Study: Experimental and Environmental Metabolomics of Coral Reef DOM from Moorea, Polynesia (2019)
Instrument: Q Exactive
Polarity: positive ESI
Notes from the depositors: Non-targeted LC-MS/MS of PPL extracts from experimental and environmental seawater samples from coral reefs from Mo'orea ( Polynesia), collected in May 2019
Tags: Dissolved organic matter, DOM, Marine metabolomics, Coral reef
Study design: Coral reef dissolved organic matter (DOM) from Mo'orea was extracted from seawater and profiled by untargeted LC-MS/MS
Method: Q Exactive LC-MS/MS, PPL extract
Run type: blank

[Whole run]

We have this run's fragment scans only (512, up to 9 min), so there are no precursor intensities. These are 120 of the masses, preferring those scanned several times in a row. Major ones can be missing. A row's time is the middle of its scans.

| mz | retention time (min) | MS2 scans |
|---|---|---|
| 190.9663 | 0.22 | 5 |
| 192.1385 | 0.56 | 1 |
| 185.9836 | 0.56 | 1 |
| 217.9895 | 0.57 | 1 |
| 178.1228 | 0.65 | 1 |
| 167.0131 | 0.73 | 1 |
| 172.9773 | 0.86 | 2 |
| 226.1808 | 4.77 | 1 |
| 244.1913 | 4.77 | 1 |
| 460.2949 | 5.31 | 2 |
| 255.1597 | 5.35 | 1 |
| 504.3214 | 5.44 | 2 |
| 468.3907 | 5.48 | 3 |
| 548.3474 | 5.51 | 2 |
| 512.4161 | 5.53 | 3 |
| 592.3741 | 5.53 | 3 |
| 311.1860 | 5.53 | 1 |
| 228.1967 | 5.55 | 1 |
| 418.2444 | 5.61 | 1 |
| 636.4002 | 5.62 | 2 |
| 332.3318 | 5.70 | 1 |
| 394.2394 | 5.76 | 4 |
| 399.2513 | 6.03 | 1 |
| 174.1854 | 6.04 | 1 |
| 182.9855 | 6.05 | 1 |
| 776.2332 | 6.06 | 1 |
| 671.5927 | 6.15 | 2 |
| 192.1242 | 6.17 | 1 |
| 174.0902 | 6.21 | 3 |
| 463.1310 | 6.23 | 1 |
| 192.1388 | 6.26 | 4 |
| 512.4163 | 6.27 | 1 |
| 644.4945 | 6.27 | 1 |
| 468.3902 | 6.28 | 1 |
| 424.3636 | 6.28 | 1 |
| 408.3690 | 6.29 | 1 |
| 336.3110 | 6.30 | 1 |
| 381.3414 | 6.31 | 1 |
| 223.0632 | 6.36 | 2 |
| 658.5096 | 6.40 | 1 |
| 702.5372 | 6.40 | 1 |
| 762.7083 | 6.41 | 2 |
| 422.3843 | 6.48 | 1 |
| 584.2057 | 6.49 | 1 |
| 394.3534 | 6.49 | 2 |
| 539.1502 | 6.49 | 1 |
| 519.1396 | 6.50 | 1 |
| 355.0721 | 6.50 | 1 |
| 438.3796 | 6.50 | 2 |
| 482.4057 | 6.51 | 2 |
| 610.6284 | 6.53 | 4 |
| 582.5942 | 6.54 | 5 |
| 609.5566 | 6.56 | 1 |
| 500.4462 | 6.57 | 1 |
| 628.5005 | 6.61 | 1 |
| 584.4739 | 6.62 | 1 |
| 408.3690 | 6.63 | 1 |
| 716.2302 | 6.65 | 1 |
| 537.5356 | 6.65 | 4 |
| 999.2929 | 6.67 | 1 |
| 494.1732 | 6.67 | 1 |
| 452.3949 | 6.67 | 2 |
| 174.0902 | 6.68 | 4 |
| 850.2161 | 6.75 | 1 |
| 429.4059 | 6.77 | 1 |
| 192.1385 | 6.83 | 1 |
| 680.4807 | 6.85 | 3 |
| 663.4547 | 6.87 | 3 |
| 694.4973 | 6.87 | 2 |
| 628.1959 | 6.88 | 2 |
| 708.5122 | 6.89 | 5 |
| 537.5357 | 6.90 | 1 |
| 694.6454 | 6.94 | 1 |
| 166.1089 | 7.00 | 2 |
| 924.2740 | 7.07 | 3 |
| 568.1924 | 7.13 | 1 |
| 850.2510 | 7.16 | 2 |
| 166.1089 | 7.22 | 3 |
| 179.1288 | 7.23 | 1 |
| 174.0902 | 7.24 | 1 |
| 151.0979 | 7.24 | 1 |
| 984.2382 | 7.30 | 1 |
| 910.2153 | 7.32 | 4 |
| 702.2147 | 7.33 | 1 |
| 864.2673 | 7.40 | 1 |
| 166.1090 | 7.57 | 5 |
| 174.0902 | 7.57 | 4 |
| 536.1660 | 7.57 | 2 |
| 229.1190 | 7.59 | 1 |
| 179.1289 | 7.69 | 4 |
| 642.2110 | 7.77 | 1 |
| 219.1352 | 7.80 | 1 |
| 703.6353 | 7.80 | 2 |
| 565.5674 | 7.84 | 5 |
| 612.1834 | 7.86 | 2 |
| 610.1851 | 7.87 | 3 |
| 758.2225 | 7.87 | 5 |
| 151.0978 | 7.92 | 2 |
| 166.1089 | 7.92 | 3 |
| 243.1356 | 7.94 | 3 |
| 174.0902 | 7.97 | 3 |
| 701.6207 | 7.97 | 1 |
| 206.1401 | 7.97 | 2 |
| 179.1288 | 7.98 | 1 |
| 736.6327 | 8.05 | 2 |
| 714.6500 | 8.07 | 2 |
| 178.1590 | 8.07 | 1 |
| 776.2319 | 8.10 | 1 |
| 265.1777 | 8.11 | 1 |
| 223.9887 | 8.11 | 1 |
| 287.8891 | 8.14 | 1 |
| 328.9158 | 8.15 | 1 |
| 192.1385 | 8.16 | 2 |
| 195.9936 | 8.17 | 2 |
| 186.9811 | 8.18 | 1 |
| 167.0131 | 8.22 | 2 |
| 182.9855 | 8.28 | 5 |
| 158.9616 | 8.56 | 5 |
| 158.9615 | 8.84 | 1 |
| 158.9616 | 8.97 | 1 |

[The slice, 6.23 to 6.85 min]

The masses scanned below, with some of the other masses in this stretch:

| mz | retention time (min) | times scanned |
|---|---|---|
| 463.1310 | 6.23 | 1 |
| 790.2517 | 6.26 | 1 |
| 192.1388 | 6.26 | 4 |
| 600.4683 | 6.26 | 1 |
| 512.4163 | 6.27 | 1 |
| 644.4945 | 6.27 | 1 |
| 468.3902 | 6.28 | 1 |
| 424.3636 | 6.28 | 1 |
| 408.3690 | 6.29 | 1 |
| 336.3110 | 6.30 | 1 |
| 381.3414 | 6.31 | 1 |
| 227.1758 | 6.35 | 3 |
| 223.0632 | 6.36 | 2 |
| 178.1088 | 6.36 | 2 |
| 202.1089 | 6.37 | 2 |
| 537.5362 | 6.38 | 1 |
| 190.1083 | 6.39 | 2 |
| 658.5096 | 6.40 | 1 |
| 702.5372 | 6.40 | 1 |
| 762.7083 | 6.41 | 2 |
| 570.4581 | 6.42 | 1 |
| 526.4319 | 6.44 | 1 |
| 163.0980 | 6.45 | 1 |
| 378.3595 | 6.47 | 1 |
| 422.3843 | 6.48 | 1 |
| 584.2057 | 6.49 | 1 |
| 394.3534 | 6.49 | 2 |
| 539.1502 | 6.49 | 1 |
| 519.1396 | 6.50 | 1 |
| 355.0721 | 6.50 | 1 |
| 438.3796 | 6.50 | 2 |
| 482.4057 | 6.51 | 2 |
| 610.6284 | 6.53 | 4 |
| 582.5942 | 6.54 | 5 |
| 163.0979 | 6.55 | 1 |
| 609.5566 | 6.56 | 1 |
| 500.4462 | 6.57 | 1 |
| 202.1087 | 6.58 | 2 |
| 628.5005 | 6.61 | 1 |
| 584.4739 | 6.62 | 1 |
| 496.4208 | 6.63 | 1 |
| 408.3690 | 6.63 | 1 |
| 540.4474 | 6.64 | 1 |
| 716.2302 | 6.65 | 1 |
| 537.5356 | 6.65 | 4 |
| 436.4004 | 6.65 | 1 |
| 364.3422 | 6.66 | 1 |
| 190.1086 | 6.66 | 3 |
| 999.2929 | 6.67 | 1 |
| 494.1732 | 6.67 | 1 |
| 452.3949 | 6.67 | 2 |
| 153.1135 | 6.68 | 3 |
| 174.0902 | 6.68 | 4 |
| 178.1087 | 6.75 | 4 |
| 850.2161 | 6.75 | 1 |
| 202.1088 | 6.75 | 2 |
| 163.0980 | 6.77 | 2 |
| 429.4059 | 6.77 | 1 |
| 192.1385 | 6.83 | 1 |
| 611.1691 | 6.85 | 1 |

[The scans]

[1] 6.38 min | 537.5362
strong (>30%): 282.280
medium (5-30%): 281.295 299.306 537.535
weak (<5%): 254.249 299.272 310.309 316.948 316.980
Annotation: The ion is C34H69N2O2+. (p = 1.00)

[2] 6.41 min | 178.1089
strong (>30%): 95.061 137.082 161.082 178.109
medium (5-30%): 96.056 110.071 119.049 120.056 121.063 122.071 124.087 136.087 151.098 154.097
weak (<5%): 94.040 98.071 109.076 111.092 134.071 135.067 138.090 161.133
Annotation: The ion is C8H12N5+. (p = 1.00)

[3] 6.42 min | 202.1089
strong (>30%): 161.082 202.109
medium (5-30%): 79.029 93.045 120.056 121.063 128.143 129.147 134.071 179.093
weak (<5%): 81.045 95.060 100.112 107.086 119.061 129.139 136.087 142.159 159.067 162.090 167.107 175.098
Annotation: The ion is C10H12N5+. (p = 1.00)

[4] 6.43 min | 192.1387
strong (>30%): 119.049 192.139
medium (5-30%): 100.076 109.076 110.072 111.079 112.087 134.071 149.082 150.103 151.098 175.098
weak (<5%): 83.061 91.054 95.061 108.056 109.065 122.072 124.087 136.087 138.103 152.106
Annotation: The ion is C12H18NO+. (p = 1.00) Class: Benzene and substituted derivatives.

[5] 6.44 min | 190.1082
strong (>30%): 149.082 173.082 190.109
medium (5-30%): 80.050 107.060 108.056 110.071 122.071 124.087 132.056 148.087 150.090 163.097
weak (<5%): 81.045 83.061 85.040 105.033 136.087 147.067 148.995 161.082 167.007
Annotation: The ion is C9H12N5+. (p = 0.99)

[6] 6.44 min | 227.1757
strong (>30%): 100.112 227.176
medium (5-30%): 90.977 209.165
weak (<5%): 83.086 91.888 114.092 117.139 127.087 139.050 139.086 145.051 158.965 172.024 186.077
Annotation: The ion is C12H23N2O2+. (p = 1.00)

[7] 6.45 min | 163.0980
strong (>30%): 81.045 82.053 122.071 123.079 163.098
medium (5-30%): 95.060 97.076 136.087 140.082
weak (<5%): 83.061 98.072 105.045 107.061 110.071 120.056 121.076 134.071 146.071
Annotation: The ion is C8H11N4+. (p = 1.00)

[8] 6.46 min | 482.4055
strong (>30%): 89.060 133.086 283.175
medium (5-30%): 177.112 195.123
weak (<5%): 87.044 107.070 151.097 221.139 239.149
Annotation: Ion C25H56NO7+, likely [M+NH4]+ of C25H52O7; structure open. (p = 0.89). Class: Organooxygen compounds.
Possible structures for C25H52O7 [M+NH4]+ (probability): 0.27 CCCCCCCCCCCCCOCCOCCOCCOCCOCCOCCO | 0.08 CCCCCCCCCCCC(C)OCCOCCOCCOCCOCCOCCO (in silico) | 0.65 other

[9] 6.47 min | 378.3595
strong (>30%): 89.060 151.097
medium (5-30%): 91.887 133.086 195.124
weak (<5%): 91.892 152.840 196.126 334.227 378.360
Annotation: Tentative composition C21H48NO4+. (p = 0.62).
Possible structures for C21H44O4 [M+NH4]+ (probability): 0.47 2-[2-(2-pentadecoxyethoxy)ethoxy]ethanol, CCCCCCCCCCCCCCCOCCOCCOCCO | 0.53 other

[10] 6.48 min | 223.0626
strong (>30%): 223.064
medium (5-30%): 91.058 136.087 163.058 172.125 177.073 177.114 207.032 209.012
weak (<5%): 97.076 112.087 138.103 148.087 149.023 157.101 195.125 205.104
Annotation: Fragments with one fitting formula: 148.087 C8H10N3+, 97.076 C5H9N2+.

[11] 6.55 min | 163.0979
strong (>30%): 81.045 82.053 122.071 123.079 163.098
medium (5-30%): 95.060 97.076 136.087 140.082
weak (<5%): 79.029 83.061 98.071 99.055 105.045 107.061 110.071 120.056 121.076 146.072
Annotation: The ion is C8H11N4+. (p = 1.00)

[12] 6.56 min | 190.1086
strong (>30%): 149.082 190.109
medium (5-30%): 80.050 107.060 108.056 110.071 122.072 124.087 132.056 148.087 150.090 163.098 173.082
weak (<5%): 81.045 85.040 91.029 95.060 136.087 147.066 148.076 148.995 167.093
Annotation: The ion is C9H12N5+. (p = 0.99)

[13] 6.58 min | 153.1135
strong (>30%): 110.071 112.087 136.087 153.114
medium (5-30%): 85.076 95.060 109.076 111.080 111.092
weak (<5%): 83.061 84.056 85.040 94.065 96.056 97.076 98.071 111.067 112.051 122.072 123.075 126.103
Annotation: The ion is C7H13N4+. (p = 1.00)

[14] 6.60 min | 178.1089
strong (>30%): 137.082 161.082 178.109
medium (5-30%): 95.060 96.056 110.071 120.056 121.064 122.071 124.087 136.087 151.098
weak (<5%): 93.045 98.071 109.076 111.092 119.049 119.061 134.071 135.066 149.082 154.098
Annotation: The ion is C8H12N5+. (p = 1.00)

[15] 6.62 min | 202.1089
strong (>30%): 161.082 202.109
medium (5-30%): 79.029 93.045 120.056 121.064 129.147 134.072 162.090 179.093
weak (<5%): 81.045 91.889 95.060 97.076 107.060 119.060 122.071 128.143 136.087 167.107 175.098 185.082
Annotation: The ion is C10H12N5+. (p = 0.99)

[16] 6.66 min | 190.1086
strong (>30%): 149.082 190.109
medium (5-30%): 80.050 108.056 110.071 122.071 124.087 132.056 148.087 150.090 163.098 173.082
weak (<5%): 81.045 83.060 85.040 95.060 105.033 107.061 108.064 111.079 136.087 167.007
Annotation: The ion is C9H12N5+. (p = 0.99)

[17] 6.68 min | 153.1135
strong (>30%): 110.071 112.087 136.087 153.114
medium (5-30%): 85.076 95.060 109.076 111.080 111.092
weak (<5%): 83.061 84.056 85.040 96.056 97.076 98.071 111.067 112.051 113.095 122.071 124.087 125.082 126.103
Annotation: The ion is C7H13N4+. (p = 1.00)

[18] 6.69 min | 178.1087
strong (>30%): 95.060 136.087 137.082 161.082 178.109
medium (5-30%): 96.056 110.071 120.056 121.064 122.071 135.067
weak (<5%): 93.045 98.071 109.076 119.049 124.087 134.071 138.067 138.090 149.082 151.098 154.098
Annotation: The ion is C8H12N5+. (p = 1.00)

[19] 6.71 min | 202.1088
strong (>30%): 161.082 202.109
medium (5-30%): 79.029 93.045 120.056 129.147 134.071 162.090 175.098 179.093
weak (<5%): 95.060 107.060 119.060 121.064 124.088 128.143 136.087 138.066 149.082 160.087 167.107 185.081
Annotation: The ion is C10H12N5+. (p = 0.99)

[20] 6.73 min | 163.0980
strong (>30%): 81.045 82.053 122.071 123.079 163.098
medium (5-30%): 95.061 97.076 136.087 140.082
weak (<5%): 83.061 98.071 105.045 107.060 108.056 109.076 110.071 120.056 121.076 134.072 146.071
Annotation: The ion is C8H11N4+. (p = 1.00)

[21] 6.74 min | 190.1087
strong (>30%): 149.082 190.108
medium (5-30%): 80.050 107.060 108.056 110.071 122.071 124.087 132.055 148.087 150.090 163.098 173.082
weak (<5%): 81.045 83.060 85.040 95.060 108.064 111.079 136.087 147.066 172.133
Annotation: The ion is C9H12N5+. (p = 0.99)

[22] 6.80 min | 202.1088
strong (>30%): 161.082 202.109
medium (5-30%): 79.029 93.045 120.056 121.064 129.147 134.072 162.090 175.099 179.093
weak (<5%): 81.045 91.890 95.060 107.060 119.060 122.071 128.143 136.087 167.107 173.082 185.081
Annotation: The ion is C10H12N5+. (p = 0.99)

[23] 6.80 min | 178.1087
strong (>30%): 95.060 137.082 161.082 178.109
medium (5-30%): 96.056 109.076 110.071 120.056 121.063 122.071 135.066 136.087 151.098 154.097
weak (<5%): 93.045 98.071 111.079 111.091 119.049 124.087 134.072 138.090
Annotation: The ion is C8H12N5+. (p = 1.00)

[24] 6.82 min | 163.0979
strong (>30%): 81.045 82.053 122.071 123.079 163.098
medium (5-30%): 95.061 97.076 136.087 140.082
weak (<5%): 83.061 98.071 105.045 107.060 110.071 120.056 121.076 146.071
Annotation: The ion is C8H11N4+. (p = 1.00)

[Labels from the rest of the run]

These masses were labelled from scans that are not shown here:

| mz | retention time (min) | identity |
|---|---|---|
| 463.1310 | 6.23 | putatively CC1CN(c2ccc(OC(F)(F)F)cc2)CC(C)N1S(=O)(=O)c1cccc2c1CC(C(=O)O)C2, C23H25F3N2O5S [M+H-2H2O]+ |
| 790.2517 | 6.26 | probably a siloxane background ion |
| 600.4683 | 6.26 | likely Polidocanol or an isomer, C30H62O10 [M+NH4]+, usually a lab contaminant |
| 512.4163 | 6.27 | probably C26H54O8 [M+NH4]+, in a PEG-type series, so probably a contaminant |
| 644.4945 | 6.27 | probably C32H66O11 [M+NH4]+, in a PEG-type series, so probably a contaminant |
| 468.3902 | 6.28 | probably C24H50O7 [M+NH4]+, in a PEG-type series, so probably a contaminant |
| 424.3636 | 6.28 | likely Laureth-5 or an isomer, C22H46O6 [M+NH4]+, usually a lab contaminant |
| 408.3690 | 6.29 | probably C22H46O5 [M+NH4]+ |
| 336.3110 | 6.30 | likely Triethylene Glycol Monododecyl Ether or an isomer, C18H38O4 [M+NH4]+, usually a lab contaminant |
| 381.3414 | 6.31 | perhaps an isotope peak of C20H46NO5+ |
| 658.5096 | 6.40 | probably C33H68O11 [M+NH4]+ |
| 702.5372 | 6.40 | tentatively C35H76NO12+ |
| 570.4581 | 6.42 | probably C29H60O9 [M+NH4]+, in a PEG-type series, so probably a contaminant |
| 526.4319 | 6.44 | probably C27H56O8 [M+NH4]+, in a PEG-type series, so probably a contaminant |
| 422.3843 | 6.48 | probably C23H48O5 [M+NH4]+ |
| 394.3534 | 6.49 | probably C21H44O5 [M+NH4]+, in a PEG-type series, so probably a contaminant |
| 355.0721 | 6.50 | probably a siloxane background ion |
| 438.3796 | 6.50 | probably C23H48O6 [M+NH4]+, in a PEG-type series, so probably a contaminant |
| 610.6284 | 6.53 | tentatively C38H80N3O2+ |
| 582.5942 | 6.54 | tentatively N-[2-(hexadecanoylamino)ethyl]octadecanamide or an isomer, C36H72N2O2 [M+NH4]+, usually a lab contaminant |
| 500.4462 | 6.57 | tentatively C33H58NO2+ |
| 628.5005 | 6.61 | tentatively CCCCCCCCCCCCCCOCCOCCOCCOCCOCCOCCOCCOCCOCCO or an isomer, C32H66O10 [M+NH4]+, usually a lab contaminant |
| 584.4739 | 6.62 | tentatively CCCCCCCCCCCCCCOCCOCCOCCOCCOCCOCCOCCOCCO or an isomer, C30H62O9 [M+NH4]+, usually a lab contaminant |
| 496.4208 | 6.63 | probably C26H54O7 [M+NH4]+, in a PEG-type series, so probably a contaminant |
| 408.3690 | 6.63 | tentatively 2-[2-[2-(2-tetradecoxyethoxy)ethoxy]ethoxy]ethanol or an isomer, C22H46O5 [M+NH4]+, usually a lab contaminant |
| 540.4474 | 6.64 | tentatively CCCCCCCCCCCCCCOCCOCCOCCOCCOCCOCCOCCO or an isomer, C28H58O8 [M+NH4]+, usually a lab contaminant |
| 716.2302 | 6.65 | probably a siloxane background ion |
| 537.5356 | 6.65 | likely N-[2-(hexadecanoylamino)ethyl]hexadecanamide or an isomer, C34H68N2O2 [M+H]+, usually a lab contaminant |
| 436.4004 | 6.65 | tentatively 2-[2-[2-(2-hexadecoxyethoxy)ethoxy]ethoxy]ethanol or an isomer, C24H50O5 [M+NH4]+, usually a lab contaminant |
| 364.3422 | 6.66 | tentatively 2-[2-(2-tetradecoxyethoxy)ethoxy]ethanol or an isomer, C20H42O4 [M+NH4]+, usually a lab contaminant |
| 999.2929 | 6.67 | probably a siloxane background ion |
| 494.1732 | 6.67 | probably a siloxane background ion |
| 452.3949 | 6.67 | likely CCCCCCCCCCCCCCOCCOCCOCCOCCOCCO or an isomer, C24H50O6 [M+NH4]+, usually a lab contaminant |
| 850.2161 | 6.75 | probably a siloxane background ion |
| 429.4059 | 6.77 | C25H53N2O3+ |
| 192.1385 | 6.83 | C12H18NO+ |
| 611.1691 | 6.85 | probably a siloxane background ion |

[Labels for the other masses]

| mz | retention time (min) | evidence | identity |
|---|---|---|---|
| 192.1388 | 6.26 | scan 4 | C12H18NO+ |
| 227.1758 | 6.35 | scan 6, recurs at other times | C12H23N2O2+ (perhaps background, or a peak's tail) |
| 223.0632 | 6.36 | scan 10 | unassigned |
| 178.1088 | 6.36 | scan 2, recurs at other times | C8H12N5+ (perhaps background, or a peak's tail) |
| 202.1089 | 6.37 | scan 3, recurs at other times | C10H12N5+ (perhaps background, or a peak's tail) |
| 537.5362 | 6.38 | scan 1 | C34H69N2O2+ |
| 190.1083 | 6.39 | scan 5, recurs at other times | C9H12N5+ (perhaps background, or a peak's tail) |
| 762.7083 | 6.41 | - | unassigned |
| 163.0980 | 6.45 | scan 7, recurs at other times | C8H11N4+ (perhaps background, or a peak's tail) |
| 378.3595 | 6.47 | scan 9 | tentatively C21H48NO4+ |
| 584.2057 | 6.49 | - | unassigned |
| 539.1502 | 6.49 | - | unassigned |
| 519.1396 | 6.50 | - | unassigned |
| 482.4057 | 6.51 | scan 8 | probably C25H52O7 [M+NH4]+, in a PEG-type series, so probably a contaminant |
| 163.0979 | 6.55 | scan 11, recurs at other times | C8H11N4+ (perhaps background, or a peak's tail) |
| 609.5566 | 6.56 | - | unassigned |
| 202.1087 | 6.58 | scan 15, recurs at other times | C10H12N5+ (perhaps background, or a peak's tail) |
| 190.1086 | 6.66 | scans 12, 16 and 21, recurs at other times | C9H12N5+ (perhaps background, or a peak's tail) |
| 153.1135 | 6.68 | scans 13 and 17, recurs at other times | C7H13N4+ (perhaps background, or a peak's tail) |
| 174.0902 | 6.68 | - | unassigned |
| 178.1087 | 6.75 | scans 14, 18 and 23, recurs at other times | C8H12N5+ (perhaps background, or a peak's tail) |
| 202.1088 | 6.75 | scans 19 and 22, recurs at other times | C10H12N5+ (perhaps background, or a peak's tail) |
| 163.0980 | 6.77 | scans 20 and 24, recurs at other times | C8H11N4+ (perhaps background, or a peak's tail) |